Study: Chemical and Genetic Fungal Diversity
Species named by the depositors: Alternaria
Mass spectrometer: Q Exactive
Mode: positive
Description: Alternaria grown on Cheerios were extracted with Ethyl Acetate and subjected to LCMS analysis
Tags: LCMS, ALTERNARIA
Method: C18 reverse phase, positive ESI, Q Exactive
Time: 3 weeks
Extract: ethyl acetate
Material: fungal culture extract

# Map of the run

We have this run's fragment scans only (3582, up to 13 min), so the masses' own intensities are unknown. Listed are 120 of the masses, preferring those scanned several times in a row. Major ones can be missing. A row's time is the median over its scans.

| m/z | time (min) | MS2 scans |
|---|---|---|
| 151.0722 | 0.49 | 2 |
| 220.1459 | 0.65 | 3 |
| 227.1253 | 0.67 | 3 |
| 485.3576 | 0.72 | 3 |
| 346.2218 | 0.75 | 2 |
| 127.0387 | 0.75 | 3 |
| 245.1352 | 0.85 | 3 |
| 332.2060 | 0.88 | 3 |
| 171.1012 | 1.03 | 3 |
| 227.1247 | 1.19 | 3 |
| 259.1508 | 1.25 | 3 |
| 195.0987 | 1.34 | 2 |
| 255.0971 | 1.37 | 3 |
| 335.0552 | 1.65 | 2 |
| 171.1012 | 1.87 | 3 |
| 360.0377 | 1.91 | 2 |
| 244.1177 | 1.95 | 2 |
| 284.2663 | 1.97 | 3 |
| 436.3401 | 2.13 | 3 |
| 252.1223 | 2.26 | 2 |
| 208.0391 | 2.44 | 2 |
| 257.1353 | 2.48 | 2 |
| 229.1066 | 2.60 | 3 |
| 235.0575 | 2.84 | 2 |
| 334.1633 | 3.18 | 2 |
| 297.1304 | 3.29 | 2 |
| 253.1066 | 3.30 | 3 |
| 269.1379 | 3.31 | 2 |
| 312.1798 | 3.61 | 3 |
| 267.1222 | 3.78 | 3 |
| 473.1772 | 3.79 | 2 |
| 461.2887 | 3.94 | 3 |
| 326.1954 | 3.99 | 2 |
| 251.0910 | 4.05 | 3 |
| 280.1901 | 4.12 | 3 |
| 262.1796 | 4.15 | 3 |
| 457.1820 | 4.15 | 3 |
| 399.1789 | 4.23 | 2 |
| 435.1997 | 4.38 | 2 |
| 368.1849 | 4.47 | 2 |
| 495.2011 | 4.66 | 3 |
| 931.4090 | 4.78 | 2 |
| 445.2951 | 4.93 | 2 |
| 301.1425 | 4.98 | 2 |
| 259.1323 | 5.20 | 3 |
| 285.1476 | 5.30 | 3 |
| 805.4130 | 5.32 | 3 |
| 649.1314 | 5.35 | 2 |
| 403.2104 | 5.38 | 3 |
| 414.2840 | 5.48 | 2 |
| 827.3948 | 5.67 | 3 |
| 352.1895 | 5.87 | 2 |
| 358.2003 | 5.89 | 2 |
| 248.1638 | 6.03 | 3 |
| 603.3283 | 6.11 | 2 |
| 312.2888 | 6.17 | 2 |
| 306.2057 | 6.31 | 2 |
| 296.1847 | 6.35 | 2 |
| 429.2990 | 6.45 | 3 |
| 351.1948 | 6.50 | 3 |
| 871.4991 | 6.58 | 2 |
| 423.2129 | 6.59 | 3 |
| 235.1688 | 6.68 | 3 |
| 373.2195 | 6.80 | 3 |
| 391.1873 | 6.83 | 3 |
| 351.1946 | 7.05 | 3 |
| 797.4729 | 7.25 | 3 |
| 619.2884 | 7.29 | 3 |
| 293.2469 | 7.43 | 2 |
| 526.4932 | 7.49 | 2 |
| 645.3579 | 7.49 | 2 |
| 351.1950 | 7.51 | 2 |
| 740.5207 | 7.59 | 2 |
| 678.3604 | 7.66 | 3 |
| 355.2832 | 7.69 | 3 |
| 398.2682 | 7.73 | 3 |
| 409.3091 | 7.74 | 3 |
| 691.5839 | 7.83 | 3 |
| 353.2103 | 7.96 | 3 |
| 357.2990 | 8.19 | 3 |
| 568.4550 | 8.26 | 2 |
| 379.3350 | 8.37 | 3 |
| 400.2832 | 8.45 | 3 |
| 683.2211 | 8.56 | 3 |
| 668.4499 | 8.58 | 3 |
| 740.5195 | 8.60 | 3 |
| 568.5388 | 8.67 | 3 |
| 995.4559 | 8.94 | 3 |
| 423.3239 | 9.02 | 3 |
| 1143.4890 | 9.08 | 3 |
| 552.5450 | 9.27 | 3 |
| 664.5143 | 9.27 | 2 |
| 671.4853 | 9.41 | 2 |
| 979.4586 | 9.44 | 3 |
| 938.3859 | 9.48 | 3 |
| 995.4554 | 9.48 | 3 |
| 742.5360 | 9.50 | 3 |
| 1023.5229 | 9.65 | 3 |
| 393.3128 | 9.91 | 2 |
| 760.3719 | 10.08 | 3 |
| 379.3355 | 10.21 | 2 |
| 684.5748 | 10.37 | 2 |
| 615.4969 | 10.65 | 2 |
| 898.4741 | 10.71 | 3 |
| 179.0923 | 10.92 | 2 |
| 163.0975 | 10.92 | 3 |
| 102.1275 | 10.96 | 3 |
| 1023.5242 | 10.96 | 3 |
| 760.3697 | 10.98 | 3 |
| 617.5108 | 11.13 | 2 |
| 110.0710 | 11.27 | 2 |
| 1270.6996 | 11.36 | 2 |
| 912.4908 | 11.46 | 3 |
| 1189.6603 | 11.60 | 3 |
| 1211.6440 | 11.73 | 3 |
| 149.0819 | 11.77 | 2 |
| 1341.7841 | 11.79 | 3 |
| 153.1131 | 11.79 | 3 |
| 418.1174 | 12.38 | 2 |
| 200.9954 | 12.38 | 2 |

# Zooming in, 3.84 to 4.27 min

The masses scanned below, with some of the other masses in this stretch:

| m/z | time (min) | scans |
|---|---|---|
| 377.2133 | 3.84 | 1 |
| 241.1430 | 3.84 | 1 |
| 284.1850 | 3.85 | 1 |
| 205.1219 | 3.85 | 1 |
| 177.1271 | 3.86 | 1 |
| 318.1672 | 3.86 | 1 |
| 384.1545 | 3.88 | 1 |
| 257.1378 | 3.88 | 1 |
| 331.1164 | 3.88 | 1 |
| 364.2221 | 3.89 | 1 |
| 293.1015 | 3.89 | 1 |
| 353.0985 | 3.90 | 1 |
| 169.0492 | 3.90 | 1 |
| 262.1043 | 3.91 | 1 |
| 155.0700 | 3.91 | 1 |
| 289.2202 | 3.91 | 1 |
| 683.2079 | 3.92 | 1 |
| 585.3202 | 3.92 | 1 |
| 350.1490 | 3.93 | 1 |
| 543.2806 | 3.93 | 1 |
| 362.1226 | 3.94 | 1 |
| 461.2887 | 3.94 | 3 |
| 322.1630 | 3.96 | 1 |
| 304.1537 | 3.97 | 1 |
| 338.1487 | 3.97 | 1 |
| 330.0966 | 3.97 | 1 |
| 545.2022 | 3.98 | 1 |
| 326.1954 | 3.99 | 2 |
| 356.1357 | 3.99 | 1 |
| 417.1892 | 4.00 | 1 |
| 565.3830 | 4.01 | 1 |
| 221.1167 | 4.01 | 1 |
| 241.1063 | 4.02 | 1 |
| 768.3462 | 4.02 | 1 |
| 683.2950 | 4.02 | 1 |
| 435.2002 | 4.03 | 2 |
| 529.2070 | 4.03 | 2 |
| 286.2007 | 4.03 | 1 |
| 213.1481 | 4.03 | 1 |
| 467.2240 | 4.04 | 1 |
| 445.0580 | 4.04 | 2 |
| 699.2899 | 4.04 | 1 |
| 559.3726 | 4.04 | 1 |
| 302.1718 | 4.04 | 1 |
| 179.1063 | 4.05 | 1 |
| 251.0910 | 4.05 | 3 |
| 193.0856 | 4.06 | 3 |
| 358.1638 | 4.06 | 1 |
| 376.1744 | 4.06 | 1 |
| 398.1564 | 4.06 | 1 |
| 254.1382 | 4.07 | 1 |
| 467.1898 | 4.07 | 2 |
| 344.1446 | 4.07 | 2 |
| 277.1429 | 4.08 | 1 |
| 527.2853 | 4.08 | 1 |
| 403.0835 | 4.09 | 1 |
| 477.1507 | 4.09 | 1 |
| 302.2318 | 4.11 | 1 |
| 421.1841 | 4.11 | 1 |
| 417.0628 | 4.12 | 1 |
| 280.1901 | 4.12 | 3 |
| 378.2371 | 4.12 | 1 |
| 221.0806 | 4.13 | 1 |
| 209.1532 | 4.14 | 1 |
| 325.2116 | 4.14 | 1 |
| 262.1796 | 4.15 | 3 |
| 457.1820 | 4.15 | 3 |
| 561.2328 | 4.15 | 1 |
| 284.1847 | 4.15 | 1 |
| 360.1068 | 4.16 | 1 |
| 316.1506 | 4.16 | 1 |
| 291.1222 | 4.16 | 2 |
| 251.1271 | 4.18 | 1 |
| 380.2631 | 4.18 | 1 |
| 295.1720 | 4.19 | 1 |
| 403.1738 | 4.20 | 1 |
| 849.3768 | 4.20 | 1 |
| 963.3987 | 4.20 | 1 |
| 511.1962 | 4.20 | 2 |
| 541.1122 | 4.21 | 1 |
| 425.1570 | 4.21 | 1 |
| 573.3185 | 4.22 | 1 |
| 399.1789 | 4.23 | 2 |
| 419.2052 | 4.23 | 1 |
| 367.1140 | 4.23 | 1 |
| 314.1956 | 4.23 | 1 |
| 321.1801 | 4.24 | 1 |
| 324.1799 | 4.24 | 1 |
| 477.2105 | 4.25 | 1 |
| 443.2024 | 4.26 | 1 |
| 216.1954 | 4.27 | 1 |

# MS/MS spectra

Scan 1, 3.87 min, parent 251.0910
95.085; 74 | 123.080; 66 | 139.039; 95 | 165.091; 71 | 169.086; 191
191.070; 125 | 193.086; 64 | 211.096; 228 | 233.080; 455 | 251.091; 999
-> Composition C13H15O5+; not identified further.
Annotated peaks: 251.091 C13H15O5+ precursor; 233.080 C13H13O4+; 193.086 C11H13O3+; 191.070 C11H11O3+; 169.086 C9H13O3+; 165.091 C10H13O2+; 139.039 C7H7O3+; 123.080 C8H11O+; 95.085 C7H11+

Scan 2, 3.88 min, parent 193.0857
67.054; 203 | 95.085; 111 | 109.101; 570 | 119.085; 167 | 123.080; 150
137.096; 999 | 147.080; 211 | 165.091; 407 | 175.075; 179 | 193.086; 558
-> Composition C11H13O3+; not identified further.
Annotated peaks: 193.086 C11H13O3+ precursor; 175.075 C11H11O2+; 165.091 C10H13O2+; 147.080 C10H11O+; 137.096 C9H13O+; 123.080 C8H11O+; 119.085 C9H11+; 109.101 C8H13+; 95.085 C7H11+; 67.054 C5H7+

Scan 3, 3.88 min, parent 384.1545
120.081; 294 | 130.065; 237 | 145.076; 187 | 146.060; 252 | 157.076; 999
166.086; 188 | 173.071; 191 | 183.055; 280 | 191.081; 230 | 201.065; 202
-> Ion formula probably C20H22N3O5+.
Annotated peaks: 201.065 C11H9N2O2+; 191.081 C10H11N2O2+; 183.055 C11H7N2O+; 173.071 C10H9N2O+; 166.086 C9H12NO2+; 157.076 C10H9N2+; 146.060 C9H8NO+; 145.076 C9H9N2+; 130.065 C9H8N+; 120.081 C8H10N+

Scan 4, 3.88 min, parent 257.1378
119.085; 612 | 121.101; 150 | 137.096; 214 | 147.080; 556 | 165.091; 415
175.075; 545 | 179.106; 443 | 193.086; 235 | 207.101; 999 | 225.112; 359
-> Likely formula C13H20O5 ([M+H]+, ion C13H21O5+).
Annotated peaks: 225.112 C12H17O4+; 207.101 C12H15O3+; 193.086 C11H13O3+; 179.106 C11H15O2+; 175.075 C11H11O2+; 165.091 C10H13O2+; 147.080 C10H11O+; 137.096 C9H13O+; 121.101 C9H13+; 119.085 C9H11+

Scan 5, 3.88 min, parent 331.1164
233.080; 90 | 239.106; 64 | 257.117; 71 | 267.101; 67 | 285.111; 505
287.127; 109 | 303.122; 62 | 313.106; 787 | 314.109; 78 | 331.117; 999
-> Likely formula C18H18O6 ([M+H]+, ion C18H19O6+).
Annotated peaks: 331.117 C18H19O6+ precursor; 313.106 C18H17O5+; 303.122 C17H19O5+; 287.127 C17H19O4+; 285.111 C17H17O4+; 267.101 C17H15O3+; 257.117 C16H17O3+; 239.106 C16H15O2+; 233.080 C13H13O4+

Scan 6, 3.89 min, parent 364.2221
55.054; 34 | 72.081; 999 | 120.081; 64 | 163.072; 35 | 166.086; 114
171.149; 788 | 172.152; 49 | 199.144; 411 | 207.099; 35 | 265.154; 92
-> Likely Val-Val-Phe, CC(C)C(N)C(=O)NC(C(=O)NC(Cc1ccccc1)C(=O)O)C(C)C or a close isomer (C19H29N3O4, [M+H]+). Class: Polypeptides.
Annotated peaks: 265.154 C14H21N2O3+; 199.144 C10H19N2O2+; 171.149 C9H19N2O+; 166.086 C9H12NO2+; 120.081 C8H10N+; 72.081 C4H10N+

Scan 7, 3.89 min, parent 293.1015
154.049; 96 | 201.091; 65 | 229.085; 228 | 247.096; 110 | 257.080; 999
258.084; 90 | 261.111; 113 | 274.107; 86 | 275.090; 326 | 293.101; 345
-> Formula C15H16O6, ion [M+H]+. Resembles Altenuene (COc1cc(O)c2c(c1)C1=CC(O)C(O)CC1(C)OC2=O) but not peak for peak; possibly an isomer.
Annotated peaks: 293.101 C15H17O6+ precursor; 275.090 C15H15O5+; 257.080 C15H13O4+; 247.096 C14H15O4+; 229.085 C14H13O3+; 201.091 C13H13O2+

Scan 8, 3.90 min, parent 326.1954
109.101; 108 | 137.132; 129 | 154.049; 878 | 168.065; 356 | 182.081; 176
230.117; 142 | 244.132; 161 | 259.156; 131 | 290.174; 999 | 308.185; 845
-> Composition C17H28NO5+; not identified further.
Annotated peaks: 308.185 C17H26NO4+; 290.174 C17H24NO3+; 259.156 C16H21NO2+•; 244.132 C15H18NO2+; 230.117 C14H16NO2+; 182.081 C9H12NO3+; 168.065 C8H10NO3+; 154.049 C7H8NO3+; 137.132 C10H17+; 109.101 C8H13+

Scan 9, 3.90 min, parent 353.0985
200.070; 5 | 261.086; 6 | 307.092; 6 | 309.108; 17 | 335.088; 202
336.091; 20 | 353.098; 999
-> Elutes with scan 5, and the two masses fit one molecule, C18H18O6, as [M+H]+ there and [M+Na]+ here. So this ion is probably C18H18NaO6+.
Annotated peaks: 353.098 C18H18NaO6+ precursor; 335.088 C18H16NaO5+; 309.108 C17H18NaO4+

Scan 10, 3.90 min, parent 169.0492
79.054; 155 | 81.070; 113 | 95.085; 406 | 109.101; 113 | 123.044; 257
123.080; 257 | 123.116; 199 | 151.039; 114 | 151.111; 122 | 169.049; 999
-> Composition C8H9O4+; not identified further. Possibly formed in the source.

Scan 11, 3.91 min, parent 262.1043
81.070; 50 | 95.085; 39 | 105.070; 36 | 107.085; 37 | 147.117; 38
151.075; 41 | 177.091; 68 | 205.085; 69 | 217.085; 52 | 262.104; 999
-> Likely formula C12H17NO4 ([M+Na]+, ion C12H17NNaO4+).
Structure candidates for C12H17NO4 [M+Na]+, most likely first: 0.26 Methyldopate, CCOC(=O)C(C)(N)Cc1ccc(O)c(O)c1; 0.74 something else
Annotated peaks: 262.104 C12H17NNaO4+ precursor; 205.085 C12H13O3+; 177.091 C11H13O2+; 151.075 C9H11O2+; 147.117 C11H15+; 107.085 C8H11+; 105.070 C8H9+; 95.085 C7H11+; 81.070 C6H9+

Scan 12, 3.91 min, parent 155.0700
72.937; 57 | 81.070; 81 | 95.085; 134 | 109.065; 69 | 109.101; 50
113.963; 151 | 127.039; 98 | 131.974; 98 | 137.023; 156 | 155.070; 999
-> Ion formula probably C8H11O3+.

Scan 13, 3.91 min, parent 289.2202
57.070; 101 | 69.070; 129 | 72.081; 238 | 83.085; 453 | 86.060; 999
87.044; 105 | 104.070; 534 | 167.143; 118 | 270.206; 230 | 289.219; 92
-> Small ions: 87.044 C4H7O2+, 86.060 C4H8NO+, 83.085 C6H11+, 72.081 C4H10N+, 69.070 C5H9+, 57.070 C4H9+. No formula scored well. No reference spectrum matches.

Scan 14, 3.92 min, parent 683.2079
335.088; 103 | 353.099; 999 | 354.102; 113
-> Comes out with scan 5, and together they fit one molecule, C18H18O6, as [M+H]+ there and [2M+Na]+ here. So this ion is probably C36H36NaO12+.
Annotated peaks: 353.099 C18H18NaO6+; 335.088 C18H16NaO5+

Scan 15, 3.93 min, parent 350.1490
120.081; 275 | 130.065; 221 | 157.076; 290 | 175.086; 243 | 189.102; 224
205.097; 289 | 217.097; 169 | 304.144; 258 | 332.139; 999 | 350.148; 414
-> [M+H]+ of C20H19N3O3; a weak lead is O=C1NC(Cc2ccccc2)C(=O)N2C1CC1(O)c3ccccc3NC21 or something close to it.
Structure candidates for C20H19N3O3 [M+H]+, most likely first: 0.42 O=C1NC(Cc2ccccc2)C(=O)N2C1CC1(O)c3ccccc3NC21; 0.06 O=C1NC(Cc2cn(O)c3ccccc23)C(=O)NC1Cc1ccccc1; 0.52 something else
Annotated peaks: 350.148 C20H20N3O3+ precursor; 332.139 C20H18N3O2+; 304.144 C19H18N3O+; 217.097 C12H13N2O2+; 205.097 C11H13N2O2+; 189.102 C11H13N2O+; 175.086 C10H11N2O+; 157.076 C10H9N2+; 130.065 C9H8N+; 120.081 C8H10N+

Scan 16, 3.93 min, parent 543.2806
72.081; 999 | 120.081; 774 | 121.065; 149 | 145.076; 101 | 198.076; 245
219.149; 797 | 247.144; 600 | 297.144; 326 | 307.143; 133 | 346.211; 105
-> Likely formula C28H38N4O7 ([M+H]+, ion C28H39N4O7+). Class: Carboxylic acids and derivatives.
Structure candidates for C28H38N4O7 [M+H]+, most likely first: 0.11 CC(C)C(NC(=O)C(N)Cc1ccccc1)C(=O)NC(C(=O)NC(Cc1ccc(O)c(O)c1)C(=O)O)C(C)C (in silico); 0.89 something else
Annotated peaks: 346.211 C19H28N3O3+; 307.143 C19H19N2O2+; 297.144 C14H21N2O5+; 247.144 C14H19N2O2+; 219.149 C13H19N2O+; 198.076 C9H12NO4+; 145.076 C9H9N2+; 121.065 C8H9O+; 120.081 C8H10N+; 72.081 C4H10N+

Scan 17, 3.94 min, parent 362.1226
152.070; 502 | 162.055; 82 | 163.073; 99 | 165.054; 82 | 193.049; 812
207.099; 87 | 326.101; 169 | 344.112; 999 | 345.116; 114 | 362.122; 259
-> Likely formula C18H19NO7 ([M+H]+, ion C18H20NO7+).
Annotated peaks: 362.122 C18H20NO7+ precursor; 344.112 C18H18NO6+; 326.101 C18H16NO5+; 193.049 C10H9O4+; 165.054 C9H9O3+; 162.055 C9H8NO2+; 152.070 C8H10NO2+

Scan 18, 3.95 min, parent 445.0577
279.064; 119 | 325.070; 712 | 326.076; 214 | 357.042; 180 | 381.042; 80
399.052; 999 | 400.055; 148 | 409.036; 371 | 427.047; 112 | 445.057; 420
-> Likely formula C21H16O9S ([M+H]+, ion C21H17O9S+).
Annotated peaks: 445.057 C21H17O9S+ precursor; 427.047 C21H15O8S+; 409.036 C21H13O7S+; 399.052 C20H15O7S+; 381.042 C20H13O6S+; 357.042 C18H13O6S+; 325.070 C18H13O6+; 279.064 C17H11O4+

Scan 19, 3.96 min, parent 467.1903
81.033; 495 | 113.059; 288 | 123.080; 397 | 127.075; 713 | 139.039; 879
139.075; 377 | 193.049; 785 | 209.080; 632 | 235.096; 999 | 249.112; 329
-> Ion formula probably C23H31O10+.
Structure candidates for C23H30O10 [M+H]+, most likely first: 0.06 COc1ccc(OC)c2c1CC(C(C)=O)OC2OC1CC(OC(C)=O)C(OC(C)=O)C(C)O1; 0.04 CCC1OC2OC(C3OC3C(O)C(=O)C=Cc3oc(=O)cc(OC)c3C)C(O)C2(C)C1(C)O (in silico); 0.90 something else
Annotated peaks: 249.112 C14H17O4+; 235.096 C13H15O4+; 209.080 C11H13O4+; 193.049 C10H9O4+; 139.075 C8H11O2+; 139.039 C7H7O3+; 127.075 C7H11O2+; 123.080 C8H11O+; 113.059 C6H9O2+; 81.033 C5H5O+

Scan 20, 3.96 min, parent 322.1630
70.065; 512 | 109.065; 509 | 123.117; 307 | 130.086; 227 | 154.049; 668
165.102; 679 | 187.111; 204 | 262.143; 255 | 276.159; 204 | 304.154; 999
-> Likely formula C17H23NO5 ([M+H]+, ion C17H24NO5+).
Annotated peaks: 304.154 C17H22NO4+; 276.159 C16H22NO3+; 262.143 C15H20NO3+; 187.111 C13H15O+; 154.049 C7H8NO3+; 130.086 C6H12NO2+; 123.117 C9H15+; 109.065 C7H9O+; 70.065 C4H8N+

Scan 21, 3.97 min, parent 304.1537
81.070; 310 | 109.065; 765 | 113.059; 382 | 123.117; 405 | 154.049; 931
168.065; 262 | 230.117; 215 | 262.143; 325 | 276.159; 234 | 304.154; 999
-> Composition C17H22NO4+; not identified further.
Annotated peaks: 304.154 C17H22NO4+ precursor; 276.159 C16H22NO3+; 262.143 C15H20NO3+; 230.117 C14H16NO2+; 168.065 C8H10NO3+; 154.049 C7H8NO3+; 123.117 C9H15+; 113.059 C6H9O2+; 109.065 C7H9O+; 81.070 C6H9+

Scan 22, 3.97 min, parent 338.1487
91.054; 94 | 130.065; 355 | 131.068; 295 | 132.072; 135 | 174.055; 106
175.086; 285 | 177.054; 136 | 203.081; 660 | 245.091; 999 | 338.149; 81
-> Likely formula C19H19N3O3 ([M+H]+, ion C19H20N3O3+).
Annotated peaks: 338.149 C19H20N3O3+ precursor; 245.091 C13H13N2O3+; 203.081 C11H11N2O2+; 177.054 C10H9O3+; 175.086 C10H11N2O+; 174.055 C10H8NO2+; 130.065 C9H8N+; 91.054 C7H7+

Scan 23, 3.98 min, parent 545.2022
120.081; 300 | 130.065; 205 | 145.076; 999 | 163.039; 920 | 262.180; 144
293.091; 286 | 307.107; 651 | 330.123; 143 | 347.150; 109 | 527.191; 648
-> Likely formula C29H28N4O7 ([M+H]+, ion C29H29N4O7+).
Annotated peaks: 527.191 C29H27N4O6+; 347.150 C20H19N4O2+; 330.123 C20H16N3O2+; 307.107 C18H15N2O3+; 293.091 C17H13N2O3+; 163.039 C9H7O3+; 145.076 C9H9N2+; 130.065 C9H8N+; 120.081 C8H10N+

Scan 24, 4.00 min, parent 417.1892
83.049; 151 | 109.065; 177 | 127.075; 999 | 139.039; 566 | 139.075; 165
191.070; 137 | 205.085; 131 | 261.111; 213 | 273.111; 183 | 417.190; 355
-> [M+H]+ of C23H28O7; a weak lead is COc1cc(=O)oc(C=CC=CC=CC2(C)OC3(C)C(C)OC(C)(C2=O)C3O)c1C or something close to it.
Structure candidates for C23H28O7 [M+H]+, most likely first: 0.30 COc1cc(=O)oc(C=CC=CC=CC2(C)OC3(C)C(C)OC(C)(C2=O)C3O)c1C; 0.70 something else
Annotated peaks: 417.190 C23H29O7+ precursor; 273.111 C16H17O4+; 261.111 C15H17O4+; 205.085 C12H13O3+; 191.070 C11H11O3+; 139.075 C8H11O2+; 139.039 C7H7O3+; 127.075 C7H11O2+; 109.065 C7H9O+; 83.049 C5H7O+

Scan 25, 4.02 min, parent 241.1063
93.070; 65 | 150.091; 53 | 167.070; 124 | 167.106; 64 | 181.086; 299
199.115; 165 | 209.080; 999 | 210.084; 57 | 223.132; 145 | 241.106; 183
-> Likely formula C12H16O5 ([M+H]+, ion C12H17O5+).
Annotated peaks: 241.106 C12H17O5+ precursor; 209.080 C11H13O4+; 181.086 C10H13O3+; 167.106 C10H15O2+; 167.070 C9H11O3+; 93.070 C7H9+

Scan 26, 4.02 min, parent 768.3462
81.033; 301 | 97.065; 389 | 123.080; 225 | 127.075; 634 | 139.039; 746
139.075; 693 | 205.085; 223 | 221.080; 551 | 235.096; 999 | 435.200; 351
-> Small ions: 139.039 C7H7O3+, 127.075 C7H11O2+, 123.080 C8H11O+, 97.065 C6H9O+, 81.033 C5H5O+. No formula scored well. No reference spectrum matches.

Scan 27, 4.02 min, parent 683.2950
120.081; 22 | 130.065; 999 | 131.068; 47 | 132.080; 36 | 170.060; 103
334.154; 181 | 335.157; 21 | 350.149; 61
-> Ion formula probably C40H39N6O5+.
Annotated peaks: 350.149 C20H20N3O3+; 334.154 C20H20N3O2+; 170.060 C11H8NO+; 130.065 C9H8N+

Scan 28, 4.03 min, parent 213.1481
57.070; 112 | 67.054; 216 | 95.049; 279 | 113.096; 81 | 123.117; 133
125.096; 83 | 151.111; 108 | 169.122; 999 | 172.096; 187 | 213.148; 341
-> Composition C12H21O3+; not identified further.
Annotated peaks: 213.148 C12H21O3+ precursor; 169.122 C10H17O2+; 151.111 C10H15O+; 125.096 C8H13O+; 123.117 C9H15+; 113.096 C7H13O+; 95.049 C6H7O+; 67.054 C5H7+; 57.070 C4H9+

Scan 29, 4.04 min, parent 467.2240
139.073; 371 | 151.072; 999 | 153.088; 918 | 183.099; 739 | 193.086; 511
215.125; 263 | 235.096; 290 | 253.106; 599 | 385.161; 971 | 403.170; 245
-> Ion formula probably C22H36NaO9+. A better scan would help confirm this.
Annotated peaks: 253.106 C13H17O5+; 235.096 C13H15O4+; 215.125 C9H20NaO4+; 193.086 C11H13O3+; 183.099 C8H16NaO3+; 153.088 C7H14NaO2+; 151.072 C7H12NaO2+; 139.073 C6H12NaO2+

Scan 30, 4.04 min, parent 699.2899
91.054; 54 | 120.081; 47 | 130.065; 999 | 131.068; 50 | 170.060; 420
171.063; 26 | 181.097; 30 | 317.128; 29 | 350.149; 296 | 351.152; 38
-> Small ions: 130.065 C9H8N+, 91.054 C7H7+. Commonly read as 130.065 (indole methylene), though other structures fit. No formula scored well. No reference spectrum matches.

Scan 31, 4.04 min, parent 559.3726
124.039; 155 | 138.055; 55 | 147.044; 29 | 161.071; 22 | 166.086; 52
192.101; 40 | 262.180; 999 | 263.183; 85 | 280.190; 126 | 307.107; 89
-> Composition C32H51N2O6+; not identified further.
Annotated peaks: 307.107 C18H15N2O3+; 280.190 C16H26NO3+; 262.180 C16H24NO2+; 192.101 C11H14NO2+; 166.086 C9H12NO2+; 138.055 C7H8NO2+; 124.039 C6H6NO2+

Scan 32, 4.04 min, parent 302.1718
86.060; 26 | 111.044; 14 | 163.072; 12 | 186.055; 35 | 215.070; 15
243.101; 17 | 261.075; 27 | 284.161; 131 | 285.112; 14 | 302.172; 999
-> Ion formula probably C16H25NNaO3+.
Annotated peaks: 302.172 C16H25NNaO3+ precursor; 284.161 C16H23NNaO2+; 163.072 C8H12NaO2+; 111.044 C6H7O2+; 86.060 C4H8NO+

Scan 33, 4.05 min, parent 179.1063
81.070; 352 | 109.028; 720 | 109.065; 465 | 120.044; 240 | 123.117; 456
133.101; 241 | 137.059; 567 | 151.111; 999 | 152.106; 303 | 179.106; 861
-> Composition C11H15O2+; not identified further.
Annotated peaks: 179.106 C11H15O2+ precursor; 151.111 C10H15O+; 137.059 C8H9O2+; 133.101 C10H13+; 123.117 C9H15+; 109.065 C7H9O+; 109.028 C6H5O2+; 81.070 C6H9+

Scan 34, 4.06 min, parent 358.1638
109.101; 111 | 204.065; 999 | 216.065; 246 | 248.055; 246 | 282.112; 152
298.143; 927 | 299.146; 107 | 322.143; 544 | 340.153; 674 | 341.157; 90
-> Composition C20H24NO5+; not identified further.
Annotated peaks: 340.153 C20H22NO4+; 322.143 C20H20NO3+; 298.143 C18H20NO3+; 282.112 C17H16NO3+; 248.055 C12H10NO5+; 216.065 C12H10NO3+; 204.065 C11H10NO3+; 109.101 C8H13+

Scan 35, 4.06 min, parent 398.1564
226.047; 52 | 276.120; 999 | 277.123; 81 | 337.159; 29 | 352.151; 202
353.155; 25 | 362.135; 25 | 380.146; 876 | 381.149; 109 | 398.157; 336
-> Likely formula C20H25NO6 ([M+Na]+, ion C20H25NNaO6+).
Annotated peaks: 398.157 C20H25NNaO6+ precursor; 380.146 C20H23NNaO5+; 352.151 C19H23NNaO4+; 276.120 C13H19NNaO4+; 226.047 C11H9NNaO3+

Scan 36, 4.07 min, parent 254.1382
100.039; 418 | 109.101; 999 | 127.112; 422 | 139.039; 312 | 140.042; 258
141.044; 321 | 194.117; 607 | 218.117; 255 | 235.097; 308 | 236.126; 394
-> Likely formula C13H19NO4 ([M+H]+, ion C13H20NO4+).
Annotated peaks: 218.117 C13H16NO2+; 194.117 C11H16NO2+; 139.039 C7H7O3+; 127.112 C8H15O+; 109.101 C8H13+; 100.039 C4H6NO2+

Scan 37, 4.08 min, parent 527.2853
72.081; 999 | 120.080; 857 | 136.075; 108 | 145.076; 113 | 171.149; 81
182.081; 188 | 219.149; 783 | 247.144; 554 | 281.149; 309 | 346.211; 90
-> [M+H]+ of C28H38N4O6; a weak lead is Bilaid B, CC(C)C(NC(=O)C(N)Cc1ccccc1)C(=O)NC(C(=O)NC(Cc1ccc(O)cc1)C(=O)O)C(C)C or something close to it. Class: Carboxylic acids and derivatives.
Annotated peaks: 346.211 C19H28N3O3+; 281.149 C14H21N2O4+; 247.144 C14H19N2O2+; 219.149 C13H19N2O+; 182.081 C9H12NO3+; 171.149 C9H19N2O+; 145.076 C9H9N2+; 136.075 C8H10NO+; 120.080 C8H10N+; 72.081 C4H10N+

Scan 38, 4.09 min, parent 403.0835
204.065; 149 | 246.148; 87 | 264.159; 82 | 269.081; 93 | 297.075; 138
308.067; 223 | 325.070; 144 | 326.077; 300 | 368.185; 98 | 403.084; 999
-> No formula scored well. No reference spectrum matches.

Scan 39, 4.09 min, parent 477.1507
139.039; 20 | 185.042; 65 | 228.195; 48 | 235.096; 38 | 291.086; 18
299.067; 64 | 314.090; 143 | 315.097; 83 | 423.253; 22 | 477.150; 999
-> Likely formula C25H26O8 ([M+Na]+, ion C25H26NaO8+).
Structure candidates for C25H26O8 [M+Na]+, most likely first: 0.26 Methyl-terfestatin A, COc1c(OC2OC(CO)C(O)C(O)C2O)c(-c2ccccc2)cc(O)c1-c1ccccc1; 0.10 COc1cc(-c2ccccc2)c(OC2OC(CO)C(O)C(O)C2O)c(O)c1-c1ccccc1; 0.04 COc1cc(-c2ccccc2)c(O)c(OC2OC(CO)C(O)C(O)C2O)c1-c1ccccc1; 0.04 COc1c(-c2ccccc2)cc(OC2OC(CO)C(O)C(O)C2O)c(-c2ccccc2)c1O (in silico); 0.56 something else
Annotated peaks: 477.150 C25H26NaO8+ precursor; 314.090 C19H15NaO3+•; 299.067 C18H12NaO3+; 291.086 C15H15O6+; 235.096 C13H15O4+; 185.042 C6H10NaO5+; 139.039 C7H7O3+

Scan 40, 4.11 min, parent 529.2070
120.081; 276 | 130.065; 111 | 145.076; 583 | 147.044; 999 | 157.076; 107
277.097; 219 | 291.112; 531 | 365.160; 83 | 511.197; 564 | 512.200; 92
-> Likely formula C29H28N4O6 ([M+H]+, ion C29H29N4O6+).
Annotated peaks: 511.197 C29H27N4O5+; 365.160 C20H21N4O3+; 291.112 C18H15N2O2+; 277.097 C17H13N2O2+; 157.076 C10H9N2+; 147.044 C9H7O2+; 145.076 C9H9N2+; 130.065 C9H8N+; 120.081 C8H10N+

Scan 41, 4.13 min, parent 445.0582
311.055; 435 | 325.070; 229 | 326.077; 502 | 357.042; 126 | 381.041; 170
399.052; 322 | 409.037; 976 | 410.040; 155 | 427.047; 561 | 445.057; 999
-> Likely formula C21H16O9S ([M+H]+, ion C21H17O9S+).
Annotated peaks: 445.057 C21H17O9S+ precursor; 427.047 C21H15O8S+; 409.037 C21H13O7S+; 399.052 C20H15O7S+; 381.041 C20H13O6S+; 357.042 C18H13O6S+; 326.077 C18H14O6+•; 325.070 C18H13O6+; 311.055 C17H11O6+

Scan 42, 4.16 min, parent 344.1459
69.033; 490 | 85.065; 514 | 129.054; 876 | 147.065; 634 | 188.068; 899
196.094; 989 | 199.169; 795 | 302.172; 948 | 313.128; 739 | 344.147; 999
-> Ion formula probably C17H23NNaO5+.
Annotated peaks: 344.147 C17H23NNaO5+ precursor; 313.128 C16H20NNaO4+•; 196.094 C8H15NNaO3+; 188.068 C9H11NNaO2+; 147.065 C6H11O4+; 129.054 C6H9O3+; 85.065 C5H9O+; 69.033 C4H5O+

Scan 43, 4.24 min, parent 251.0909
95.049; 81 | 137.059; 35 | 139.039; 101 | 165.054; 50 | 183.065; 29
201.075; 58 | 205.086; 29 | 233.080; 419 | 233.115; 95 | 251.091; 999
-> Tentatively Citrinin, CC1=C2C(=COC(C)C2C)C(=O)C(C(=O)O)=C1O (C13H14O5, [M+H]+).
Structure candidates for C13H14O5 [M+H]+, most likely first: 0.50 Citrinin, CC1=C2C(=COC(C)C2C)C(=O)C(C(=O)O)=C1O; 0.50 something else
Annotated peaks: 251.091 C13H15O5+ precursor; 233.080 C13H13O4+; 205.086 C12H13O3+; 201.075 C9H13O5+; 183.065 C9H11O4+; 165.054 C9H9O3+; 139.039 C7H7O3+; 137.059 C8H9O2+; 95.049 C6H7O+

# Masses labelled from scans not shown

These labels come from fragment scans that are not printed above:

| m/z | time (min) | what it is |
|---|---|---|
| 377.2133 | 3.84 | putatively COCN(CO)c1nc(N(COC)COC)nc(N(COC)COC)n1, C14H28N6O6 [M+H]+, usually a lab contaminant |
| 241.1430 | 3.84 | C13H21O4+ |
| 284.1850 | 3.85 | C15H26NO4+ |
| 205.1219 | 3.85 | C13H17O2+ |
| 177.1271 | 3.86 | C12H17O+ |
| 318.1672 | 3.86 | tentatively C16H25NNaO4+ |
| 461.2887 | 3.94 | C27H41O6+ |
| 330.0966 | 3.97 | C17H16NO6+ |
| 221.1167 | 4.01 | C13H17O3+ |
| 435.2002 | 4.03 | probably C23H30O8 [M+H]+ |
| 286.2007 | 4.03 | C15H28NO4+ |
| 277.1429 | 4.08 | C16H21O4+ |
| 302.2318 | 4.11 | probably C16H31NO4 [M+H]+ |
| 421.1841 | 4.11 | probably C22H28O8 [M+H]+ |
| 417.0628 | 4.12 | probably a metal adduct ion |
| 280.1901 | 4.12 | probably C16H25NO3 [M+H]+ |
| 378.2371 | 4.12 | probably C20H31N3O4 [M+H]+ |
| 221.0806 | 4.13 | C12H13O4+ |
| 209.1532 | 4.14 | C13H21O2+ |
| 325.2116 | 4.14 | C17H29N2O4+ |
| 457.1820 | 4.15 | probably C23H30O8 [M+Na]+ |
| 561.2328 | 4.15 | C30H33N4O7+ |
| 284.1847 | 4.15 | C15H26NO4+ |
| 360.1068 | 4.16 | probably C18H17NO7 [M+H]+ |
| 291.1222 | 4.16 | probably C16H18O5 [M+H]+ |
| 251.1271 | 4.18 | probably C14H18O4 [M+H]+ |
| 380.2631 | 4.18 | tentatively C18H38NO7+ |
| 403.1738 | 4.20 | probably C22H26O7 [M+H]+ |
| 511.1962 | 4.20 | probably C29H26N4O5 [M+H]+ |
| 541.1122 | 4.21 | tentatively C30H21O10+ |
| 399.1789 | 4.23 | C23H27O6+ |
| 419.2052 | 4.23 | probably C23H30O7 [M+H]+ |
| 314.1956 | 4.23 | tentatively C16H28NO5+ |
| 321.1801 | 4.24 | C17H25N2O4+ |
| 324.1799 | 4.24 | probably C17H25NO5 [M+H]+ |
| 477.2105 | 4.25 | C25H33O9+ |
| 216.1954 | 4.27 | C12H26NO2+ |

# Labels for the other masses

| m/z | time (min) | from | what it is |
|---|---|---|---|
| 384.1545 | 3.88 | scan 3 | tentatively C20H22N3O5+ |
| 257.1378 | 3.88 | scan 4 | probably C13H20O5 [M+H]+ |
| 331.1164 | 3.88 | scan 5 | probably C18H18O6 [M+H]+ |
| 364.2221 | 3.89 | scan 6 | likely Val-Val-Phe or an isomer, C19H29N3O4 [M+H]+ |
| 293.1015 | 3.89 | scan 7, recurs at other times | tentatively Altenuene or an isomer, C15H16O6 [M+H]+ (perhaps background, or a peak's tail) |
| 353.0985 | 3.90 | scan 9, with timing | probably [M+Na]+ of the molecule that gives 331.1164 (C18H18O6) |
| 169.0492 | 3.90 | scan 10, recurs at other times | probably C8H9O4+ (perhaps background, or a peak's tail) |
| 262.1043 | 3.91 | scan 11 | probably C12H17NO4 [M+Na]+ |
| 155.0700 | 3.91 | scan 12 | tentatively C8H11O3+ |
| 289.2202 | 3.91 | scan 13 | unassigned |
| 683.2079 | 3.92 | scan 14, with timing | probably [2M+Na]+ of the molecule that gives 331.1164 (C18H18O6) |
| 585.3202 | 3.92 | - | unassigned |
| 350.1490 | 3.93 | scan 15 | tentatively O=C1NC(Cc2ccccc2)C(=O)N2C1CC1(O)c3ccccc3NC21 or an isomer, C20H19N3O3 [M+H]+ |
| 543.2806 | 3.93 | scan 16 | probably C28H38N4O7 [M+H]+ |
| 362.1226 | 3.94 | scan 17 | probably C18H19NO7 [M+H]+ |
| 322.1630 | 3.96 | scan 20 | probably C17H23NO5 [M+H]+ |
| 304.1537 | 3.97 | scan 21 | C17H22NO4+ |
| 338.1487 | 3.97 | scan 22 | probably C19H19N3O3 [M+H]+ |
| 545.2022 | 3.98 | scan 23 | probably C29H28N4O7 [M+H]+ |
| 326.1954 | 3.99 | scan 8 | C17H28NO5+ |
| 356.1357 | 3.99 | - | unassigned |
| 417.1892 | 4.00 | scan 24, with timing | tentatively COc1cc(=O)oc(C=CC=CC=CC2(C)OC3(C)C(C)OC(C)(C2=O)C3O)c1C or an isomer, C23H28O7 [M+H]+, though it may just be [M+H-H2O]+ of the molecule that gives 435.2002 (C23H30O8) |
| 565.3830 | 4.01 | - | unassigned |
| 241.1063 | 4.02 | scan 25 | probably C12H16O5 [M+H]+ |
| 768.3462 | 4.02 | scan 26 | unassigned |
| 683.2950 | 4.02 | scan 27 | tentatively C40H39N6O5+ |
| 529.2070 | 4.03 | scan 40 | probably C29H28N4O6 [M+H]+ |
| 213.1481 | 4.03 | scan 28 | C12H21O3+ |
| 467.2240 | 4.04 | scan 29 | tentatively C22H36NaO9+ |
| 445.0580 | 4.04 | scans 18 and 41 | probably C21H16O9S [M+H]+ |
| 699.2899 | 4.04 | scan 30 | unassigned |
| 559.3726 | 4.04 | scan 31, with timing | probably [2M+H]+ of the molecule that gives 280.1901 (C16H25NO3) |
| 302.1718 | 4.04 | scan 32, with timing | probably [M+Na]+ of the molecule that gives 280.1901 (C16H25NO3) |
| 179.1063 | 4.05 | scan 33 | C11H15O2+ |
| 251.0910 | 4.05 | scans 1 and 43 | tentatively Citrinin, C13H14O5 [M+H]+ |
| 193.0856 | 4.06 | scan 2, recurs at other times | C11H13O3+ (perhaps background, or a peak's tail) |
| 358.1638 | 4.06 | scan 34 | C20H24NO5+ |
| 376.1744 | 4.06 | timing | probably [M+H]+ of the molecule that gives 398.1564 (C20H25NO6) |
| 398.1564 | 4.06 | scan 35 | probably C20H25NO6 [M+Na]+ |
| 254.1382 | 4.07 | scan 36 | probably C13H19NO4 [M+H]+ |
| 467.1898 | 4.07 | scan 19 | tentatively C23H31O10+ |
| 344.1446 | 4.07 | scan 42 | tentatively C17H23NNaO5+ |
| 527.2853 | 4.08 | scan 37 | tentatively Bilaid B or an isomer, C28H38N4O6 [M+H]+ |
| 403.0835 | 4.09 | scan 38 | unassigned |
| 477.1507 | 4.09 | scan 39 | probably C25H26O8 [M+Na]+ |
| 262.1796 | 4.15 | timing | probably [M+H-H2O]+ of the molecule that gives 280.1901 (C16H25NO3) |
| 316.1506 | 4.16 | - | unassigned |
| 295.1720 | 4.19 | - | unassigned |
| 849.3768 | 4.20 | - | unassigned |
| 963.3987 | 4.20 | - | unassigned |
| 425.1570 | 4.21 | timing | probably [M+Na]+ of the molecule that gives 403.1738 (C22H26O7) |
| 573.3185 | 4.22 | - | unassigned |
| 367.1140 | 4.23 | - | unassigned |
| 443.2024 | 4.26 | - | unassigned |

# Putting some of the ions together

- At 3.88 min, 3 masses probably come from one molecule, C18H18O6: 331.1164 [M+H]+, 353.0985 [M+Na]+ and 683.2079 [2M+Na]+.
- At 4.06 min, 2 masses probably come from one molecule, C20H25NO6: 398.1564 [M+Na]+ and 376.1744 [M+H]+.
- At 4.12 min, 4 masses probably come from one molecule, C16H25NO3: 280.1901 [M+H]+, 302.1718 [M+Na]+, 262.1796 [M+H-H2O]+ and 559.3726 [2M+H]+.
- At 4.20 min, 2 masses probably come from one molecule, C22H26O7: 403.1738 [M+H]+ and 425.1570 [M+Na]+.